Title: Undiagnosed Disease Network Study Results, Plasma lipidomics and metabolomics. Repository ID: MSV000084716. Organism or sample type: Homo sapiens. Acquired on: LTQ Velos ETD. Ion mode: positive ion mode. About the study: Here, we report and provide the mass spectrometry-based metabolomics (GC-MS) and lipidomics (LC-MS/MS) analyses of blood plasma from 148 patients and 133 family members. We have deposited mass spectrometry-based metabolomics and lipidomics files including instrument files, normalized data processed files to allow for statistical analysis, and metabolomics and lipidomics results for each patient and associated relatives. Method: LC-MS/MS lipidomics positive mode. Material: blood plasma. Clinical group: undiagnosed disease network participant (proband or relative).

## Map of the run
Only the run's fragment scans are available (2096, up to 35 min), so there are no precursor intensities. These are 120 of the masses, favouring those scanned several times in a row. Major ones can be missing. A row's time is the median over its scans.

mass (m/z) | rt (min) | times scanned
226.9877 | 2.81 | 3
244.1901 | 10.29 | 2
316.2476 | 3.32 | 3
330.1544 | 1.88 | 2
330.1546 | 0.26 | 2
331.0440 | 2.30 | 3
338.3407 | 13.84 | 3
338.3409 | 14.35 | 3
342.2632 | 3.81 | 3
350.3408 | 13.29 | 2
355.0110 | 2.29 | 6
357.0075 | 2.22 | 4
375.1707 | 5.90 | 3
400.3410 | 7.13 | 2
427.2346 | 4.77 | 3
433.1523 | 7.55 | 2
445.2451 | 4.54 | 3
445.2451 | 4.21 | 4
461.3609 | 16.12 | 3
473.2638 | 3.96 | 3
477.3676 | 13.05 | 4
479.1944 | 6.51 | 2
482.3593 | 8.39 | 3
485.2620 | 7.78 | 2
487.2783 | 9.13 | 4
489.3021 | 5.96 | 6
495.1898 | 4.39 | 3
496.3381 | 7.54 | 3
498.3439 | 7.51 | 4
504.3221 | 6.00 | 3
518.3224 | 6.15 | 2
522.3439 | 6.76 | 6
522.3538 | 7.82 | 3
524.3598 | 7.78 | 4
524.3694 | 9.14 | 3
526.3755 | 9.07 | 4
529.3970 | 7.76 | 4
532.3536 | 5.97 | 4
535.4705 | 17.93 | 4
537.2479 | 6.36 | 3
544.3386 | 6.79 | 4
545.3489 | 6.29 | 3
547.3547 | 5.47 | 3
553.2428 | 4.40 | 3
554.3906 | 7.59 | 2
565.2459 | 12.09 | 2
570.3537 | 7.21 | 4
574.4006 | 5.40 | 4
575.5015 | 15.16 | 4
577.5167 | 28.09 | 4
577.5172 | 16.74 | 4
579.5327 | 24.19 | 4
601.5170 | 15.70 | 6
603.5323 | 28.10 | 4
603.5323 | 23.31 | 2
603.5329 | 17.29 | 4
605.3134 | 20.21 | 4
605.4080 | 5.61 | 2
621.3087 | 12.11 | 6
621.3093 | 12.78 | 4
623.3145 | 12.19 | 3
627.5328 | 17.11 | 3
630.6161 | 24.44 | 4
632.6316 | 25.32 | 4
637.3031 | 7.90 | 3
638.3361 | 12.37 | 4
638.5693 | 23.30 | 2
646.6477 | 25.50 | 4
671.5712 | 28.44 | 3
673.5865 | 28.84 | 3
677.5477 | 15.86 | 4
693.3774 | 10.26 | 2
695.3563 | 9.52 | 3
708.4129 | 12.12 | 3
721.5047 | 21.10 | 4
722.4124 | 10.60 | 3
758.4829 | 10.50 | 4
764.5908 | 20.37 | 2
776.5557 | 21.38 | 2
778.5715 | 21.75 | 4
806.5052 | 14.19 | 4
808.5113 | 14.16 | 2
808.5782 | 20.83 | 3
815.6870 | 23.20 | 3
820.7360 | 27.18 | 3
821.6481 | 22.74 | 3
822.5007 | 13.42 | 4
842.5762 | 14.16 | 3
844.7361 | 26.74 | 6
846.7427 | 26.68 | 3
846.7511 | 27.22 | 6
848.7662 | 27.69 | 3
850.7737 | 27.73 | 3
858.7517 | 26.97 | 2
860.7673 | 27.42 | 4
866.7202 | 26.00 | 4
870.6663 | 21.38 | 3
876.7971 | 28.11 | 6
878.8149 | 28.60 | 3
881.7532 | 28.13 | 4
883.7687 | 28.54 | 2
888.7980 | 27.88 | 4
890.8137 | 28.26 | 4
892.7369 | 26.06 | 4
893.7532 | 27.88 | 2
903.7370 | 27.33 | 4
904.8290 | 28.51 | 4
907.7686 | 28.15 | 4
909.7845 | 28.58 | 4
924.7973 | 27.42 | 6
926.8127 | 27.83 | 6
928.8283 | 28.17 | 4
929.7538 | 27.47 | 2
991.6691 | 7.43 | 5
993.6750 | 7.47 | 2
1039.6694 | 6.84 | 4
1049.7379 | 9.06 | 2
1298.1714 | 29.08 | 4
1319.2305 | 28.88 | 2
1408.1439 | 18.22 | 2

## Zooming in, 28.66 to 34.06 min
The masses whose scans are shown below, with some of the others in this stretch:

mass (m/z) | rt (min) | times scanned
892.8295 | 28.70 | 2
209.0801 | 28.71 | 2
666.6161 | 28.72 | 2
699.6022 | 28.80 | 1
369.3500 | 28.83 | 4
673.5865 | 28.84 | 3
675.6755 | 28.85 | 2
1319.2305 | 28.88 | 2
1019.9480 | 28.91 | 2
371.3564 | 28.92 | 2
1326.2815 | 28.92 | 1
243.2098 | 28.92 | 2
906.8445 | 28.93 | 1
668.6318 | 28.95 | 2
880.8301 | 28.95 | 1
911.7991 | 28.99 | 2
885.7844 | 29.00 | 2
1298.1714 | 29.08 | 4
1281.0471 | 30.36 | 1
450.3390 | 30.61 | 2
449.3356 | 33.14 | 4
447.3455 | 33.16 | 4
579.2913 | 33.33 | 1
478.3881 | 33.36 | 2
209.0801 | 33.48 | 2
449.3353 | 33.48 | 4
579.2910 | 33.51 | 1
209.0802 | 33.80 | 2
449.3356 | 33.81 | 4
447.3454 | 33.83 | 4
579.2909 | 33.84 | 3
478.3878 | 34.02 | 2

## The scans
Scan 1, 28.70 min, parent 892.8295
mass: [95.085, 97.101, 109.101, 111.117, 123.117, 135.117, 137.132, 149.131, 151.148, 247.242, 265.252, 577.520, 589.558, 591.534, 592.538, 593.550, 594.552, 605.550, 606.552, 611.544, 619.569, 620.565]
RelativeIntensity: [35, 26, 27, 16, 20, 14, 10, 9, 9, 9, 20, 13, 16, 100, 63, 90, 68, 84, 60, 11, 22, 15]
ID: Fragment formulas: 605.550 C39H73O4+, 593.550 C38H73O4+, 591.534 C38H71O4+, 95.085 C7H11+. triacylglycerol; TG 53:1; C56H106O6; [M+NH4]+.

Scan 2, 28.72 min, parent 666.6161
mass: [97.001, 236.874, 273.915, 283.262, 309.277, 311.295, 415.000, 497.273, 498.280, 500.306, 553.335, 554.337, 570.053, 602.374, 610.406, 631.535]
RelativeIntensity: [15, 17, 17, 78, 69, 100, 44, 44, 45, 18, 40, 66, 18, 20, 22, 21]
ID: Tentative composition C45H80NO2+. This scan alone may not settle the call.

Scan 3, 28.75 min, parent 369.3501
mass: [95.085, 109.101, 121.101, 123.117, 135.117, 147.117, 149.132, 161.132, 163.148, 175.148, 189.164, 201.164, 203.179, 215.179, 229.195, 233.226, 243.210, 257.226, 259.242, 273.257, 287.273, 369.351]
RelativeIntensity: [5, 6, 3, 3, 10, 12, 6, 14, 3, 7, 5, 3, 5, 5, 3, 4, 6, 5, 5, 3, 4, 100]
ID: Fragments: 161.132 C12H17+, 147.117 C11H15+, 135.117 C10H15+. The ion is C27H45+. Confidence 1.00. Class: Steroids and steroid derivatives.

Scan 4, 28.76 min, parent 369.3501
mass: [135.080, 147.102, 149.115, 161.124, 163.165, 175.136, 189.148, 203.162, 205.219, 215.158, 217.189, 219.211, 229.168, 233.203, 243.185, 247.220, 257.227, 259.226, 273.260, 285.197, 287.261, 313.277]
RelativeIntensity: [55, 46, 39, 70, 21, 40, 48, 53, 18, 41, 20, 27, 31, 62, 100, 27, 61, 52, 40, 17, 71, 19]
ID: Tentative composition C27H45+. This scan alone may not settle the call. Much of the strong signal is not assigned to this ion.

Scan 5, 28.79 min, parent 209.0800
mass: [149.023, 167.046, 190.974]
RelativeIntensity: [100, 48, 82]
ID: Ion C11H13O4+, likely [M+H]+ of C11H12O4; structure open. Much of the strong signal is not assigned to this ion.

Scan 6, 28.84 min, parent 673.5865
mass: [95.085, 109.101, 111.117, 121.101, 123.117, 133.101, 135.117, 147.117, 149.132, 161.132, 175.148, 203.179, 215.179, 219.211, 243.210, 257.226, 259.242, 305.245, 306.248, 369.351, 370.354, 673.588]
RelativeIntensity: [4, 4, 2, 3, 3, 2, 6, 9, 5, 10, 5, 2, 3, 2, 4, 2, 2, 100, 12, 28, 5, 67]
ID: Ion C45H78NaO2+, likely [M+Na]+ of C45H78O2; structure open. Confidence 0.97. Class: Steroids and steroid derivatives.

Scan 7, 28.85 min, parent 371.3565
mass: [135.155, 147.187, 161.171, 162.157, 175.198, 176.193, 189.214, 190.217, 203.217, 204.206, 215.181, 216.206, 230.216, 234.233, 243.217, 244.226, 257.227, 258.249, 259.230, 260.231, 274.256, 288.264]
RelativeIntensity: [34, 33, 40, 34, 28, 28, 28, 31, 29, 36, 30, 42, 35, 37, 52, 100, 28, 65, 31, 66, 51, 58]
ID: Tentative composition C27H45+. What was isolated is the M+2 isotope of that ion.

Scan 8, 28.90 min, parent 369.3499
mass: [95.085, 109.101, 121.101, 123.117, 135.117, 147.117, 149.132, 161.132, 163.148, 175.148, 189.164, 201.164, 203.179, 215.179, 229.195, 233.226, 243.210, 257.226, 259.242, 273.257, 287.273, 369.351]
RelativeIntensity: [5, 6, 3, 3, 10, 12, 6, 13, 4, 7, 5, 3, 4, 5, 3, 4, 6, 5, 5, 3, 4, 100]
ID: Assigned ions: 161.132 C12H17+, 147.117 C11H15+. The ion is C27H45+. Confidence 1.00. Class: Steroids and steroid derivatives.

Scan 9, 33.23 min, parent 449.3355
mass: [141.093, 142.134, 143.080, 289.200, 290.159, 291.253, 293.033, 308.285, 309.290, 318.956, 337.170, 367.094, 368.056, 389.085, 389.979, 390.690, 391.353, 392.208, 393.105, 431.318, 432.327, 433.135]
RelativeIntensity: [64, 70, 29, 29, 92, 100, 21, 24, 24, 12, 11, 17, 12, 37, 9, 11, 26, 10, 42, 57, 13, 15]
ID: Fragment formulas: 309.290 C19H37N2O+, 291.253 C16H35O4+, 143.080 C6H11N2O2+. Tentative composition C26H45N2O4+.

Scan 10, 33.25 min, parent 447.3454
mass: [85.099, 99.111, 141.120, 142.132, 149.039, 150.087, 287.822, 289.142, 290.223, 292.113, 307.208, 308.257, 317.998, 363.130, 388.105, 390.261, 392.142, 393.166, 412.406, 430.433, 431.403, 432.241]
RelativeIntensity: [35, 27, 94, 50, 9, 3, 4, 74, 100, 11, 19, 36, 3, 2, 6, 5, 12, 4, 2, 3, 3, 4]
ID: Tentative composition C28H47O4+. Much of the strong signal is not assigned to this ion.

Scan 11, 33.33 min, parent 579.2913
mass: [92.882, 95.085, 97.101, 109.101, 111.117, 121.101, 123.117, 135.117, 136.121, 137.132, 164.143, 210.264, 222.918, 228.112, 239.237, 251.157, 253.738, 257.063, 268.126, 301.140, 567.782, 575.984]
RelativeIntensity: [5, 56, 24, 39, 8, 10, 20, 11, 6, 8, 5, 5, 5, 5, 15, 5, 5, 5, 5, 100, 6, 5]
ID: Peaks explained: 301.140 C16H22NaO4+, 109.101 C8H13+, 95.085 C7H11+. Tentative composition C32H44NaO8+. Confidence 0.59.

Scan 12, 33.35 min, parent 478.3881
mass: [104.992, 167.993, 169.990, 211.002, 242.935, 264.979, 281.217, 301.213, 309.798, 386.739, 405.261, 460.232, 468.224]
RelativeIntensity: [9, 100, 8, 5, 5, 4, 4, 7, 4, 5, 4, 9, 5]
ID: Tentative composition C29H52NO4+. This scan alone may not settle the call.

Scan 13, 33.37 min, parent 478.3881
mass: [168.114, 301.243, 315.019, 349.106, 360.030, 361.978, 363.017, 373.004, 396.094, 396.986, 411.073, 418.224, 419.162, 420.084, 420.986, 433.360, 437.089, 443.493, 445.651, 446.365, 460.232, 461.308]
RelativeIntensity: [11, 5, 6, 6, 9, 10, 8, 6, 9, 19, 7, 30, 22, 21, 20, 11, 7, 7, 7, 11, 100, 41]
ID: Tentative composition C29H52NO4+. This scan alone may not settle the call. Much of the strong signal is not assigned to this ion.

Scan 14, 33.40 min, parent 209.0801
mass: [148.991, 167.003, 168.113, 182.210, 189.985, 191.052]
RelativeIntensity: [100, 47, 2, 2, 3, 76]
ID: Tentative composition C11H13O4+. This scan alone may not settle the call. Much of the strong signal is not assigned to this ion.

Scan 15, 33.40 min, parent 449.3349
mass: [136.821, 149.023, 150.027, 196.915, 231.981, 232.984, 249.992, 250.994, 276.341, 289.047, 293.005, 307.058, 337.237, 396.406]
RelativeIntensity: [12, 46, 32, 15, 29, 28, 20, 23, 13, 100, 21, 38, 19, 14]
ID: Tentative composition C26H45N2O4+. This scan alone may not settle the call.

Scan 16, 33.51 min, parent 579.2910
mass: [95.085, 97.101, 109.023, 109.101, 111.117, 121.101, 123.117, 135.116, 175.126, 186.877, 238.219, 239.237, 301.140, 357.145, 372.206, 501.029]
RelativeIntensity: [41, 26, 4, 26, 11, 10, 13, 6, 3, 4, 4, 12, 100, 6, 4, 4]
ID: Peaks explained: 301.140 C16H22NaO4+, 95.085 C7H11+. Tentative composition C32H44NaO8+. Confidence 0.59.

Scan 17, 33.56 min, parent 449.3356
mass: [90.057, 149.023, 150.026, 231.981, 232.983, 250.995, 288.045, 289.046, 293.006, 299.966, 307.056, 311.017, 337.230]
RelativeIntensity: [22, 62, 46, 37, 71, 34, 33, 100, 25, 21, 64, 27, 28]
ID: Tentative composition C26H45N2O4+. This scan alone may not settle the call.

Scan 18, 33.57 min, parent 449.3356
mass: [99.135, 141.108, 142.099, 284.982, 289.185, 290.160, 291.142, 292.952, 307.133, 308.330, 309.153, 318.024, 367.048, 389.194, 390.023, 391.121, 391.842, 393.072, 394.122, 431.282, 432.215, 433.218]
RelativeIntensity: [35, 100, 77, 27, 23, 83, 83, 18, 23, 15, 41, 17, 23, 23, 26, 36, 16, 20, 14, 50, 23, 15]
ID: Tentative composition C26H45N2O4+. This scan alone may not settle the call.

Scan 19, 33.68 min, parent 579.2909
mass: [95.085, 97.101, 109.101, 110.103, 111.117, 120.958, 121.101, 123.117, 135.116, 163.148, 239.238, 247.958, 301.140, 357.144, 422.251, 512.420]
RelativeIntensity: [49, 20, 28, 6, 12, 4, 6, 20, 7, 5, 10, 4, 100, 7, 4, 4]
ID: Tentative composition C32H44NaO8+. Confidence 0.59.

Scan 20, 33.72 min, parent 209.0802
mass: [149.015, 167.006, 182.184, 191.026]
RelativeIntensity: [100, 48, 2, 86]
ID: Tentative composition C11H13O4+. Much of the strong signal is not assigned to this ion.

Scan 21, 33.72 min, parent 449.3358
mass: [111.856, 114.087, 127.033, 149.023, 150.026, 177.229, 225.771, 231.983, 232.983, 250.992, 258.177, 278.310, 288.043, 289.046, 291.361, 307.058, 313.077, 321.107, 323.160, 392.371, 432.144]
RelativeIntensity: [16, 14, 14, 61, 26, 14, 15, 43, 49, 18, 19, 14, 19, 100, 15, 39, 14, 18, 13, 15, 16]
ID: Tentative composition C26H45N2O4+. This scan alone may not settle the call.

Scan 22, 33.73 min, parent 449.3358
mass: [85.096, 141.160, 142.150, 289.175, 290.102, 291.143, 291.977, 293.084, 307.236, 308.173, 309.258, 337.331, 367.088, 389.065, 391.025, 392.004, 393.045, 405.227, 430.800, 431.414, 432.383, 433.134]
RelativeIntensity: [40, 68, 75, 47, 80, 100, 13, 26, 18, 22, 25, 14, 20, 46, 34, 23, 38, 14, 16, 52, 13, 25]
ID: Tentative composition C26H45N2O4+. This scan alone may not settle the call. Much of the strong signal is not assigned to this ion.

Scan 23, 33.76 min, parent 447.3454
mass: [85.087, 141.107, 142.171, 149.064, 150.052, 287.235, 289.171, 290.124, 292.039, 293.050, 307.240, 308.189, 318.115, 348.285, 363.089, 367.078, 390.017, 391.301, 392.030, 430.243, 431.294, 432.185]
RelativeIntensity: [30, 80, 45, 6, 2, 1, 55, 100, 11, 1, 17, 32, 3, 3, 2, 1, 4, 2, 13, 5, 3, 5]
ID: Tentative composition C28H47O4+. This scan alone may not settle the call. Much of the strong signal is not assigned to this ion.

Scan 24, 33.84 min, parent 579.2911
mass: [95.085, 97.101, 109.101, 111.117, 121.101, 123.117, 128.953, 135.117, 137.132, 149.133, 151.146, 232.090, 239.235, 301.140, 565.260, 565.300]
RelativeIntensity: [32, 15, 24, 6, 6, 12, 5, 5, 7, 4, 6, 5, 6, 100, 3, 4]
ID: Fragment formulas: 301.140 C16H22NaO4+, 95.085 C7H11+. Tentative composition C32H44NaO8+. Confidence 0.59.

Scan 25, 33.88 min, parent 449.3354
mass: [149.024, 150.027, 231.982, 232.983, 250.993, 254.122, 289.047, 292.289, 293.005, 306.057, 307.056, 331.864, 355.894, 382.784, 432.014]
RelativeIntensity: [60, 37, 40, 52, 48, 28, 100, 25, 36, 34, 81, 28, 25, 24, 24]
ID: Tentative composition C26H45N2O4+. This scan alone may not settle the call.

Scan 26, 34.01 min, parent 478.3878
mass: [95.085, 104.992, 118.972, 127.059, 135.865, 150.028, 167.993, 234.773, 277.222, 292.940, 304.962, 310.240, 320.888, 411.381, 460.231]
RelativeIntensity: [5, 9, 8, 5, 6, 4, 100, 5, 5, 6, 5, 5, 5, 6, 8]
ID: Tentative composition C29H52NO4+. This scan alone may not settle the call.

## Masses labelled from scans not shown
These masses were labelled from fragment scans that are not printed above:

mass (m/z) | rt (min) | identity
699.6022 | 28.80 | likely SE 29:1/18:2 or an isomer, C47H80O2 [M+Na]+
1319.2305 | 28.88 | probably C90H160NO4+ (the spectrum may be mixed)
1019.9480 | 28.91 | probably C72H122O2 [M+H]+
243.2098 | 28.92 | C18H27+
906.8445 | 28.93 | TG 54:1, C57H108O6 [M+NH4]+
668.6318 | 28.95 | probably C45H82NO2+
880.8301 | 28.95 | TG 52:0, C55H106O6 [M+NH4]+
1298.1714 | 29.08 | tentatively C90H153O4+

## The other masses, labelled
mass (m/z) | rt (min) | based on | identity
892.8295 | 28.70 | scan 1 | TG 53:1, C56H106O6 [M+NH4]+
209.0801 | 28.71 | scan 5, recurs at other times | probably C11H12O4 [M+H]+ (the spectrum may be mixed) (perhaps background, or a peak's tail)
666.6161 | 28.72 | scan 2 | tentatively C45H80NO2+
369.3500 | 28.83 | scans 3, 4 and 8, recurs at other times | C27H45+ (perhaps background, or a peak's tail)
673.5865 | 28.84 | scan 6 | probably C45H78O2 [M+Na]+
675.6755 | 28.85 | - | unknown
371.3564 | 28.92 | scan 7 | perhaps an isotope peak of C27H45+
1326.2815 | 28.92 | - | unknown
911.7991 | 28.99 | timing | probably [M+Na]+ of the molecule that gives 906.8445 (TG 54:1)
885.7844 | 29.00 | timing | probably [M+Na]+ of the molecule that gives 880.8301 (TG 52:0)
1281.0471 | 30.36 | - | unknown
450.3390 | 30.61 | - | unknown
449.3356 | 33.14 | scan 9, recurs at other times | tentatively C26H45N2O4+ (perhaps background, or a peak's tail)
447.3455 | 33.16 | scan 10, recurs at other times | tentatively C28H47O4+ (the spectrum may be mixed) (perhaps background, or a peak's tail)
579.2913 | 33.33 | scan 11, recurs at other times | tentatively C32H44NaO8+ (perhaps background, or a peak's tail)
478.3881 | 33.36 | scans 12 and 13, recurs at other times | tentatively C29H52NO4+ (perhaps background, or a peak's tail)
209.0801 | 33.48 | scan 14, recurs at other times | tentatively C11H13O4+ (the spectrum may be mixed) (perhaps background, or a peak's tail)
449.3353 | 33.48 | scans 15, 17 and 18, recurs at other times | tentatively C26H45N2O4+ (perhaps background, or a peak's tail)
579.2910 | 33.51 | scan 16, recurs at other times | tentatively C32H44NaO8+ (perhaps background, or a peak's tail)
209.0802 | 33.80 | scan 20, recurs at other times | tentatively C11H13O4+ (the spectrum may be mixed) (perhaps background, or a peak's tail)
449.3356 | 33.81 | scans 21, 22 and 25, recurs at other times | tentatively C26H45N2O4+ (perhaps background, or a peak's tail)
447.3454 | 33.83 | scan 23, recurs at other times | tentatively C28H47O4+ (the spectrum may be mixed) (perhaps background, or a peak's tail)
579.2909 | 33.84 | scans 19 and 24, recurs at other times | tentatively C32H44NaO8+ (perhaps background, or a peak's tail)
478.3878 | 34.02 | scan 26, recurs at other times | tentatively C29H52NO4+ (perhaps background, or a peak's tail)

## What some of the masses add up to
- At 28.93 min, 2 masses probably come from one molecule, TG 54:1 (C57H108O6): 906.8445 [M+NH4]+ and 911.7991 [M+Na]+.
- At 28.95 min, 2 masses probably come from one molecule, TG 52:0 (C55H106O6): 880.8301 [M+NH4]+ and 885.7844 [M+Na]+.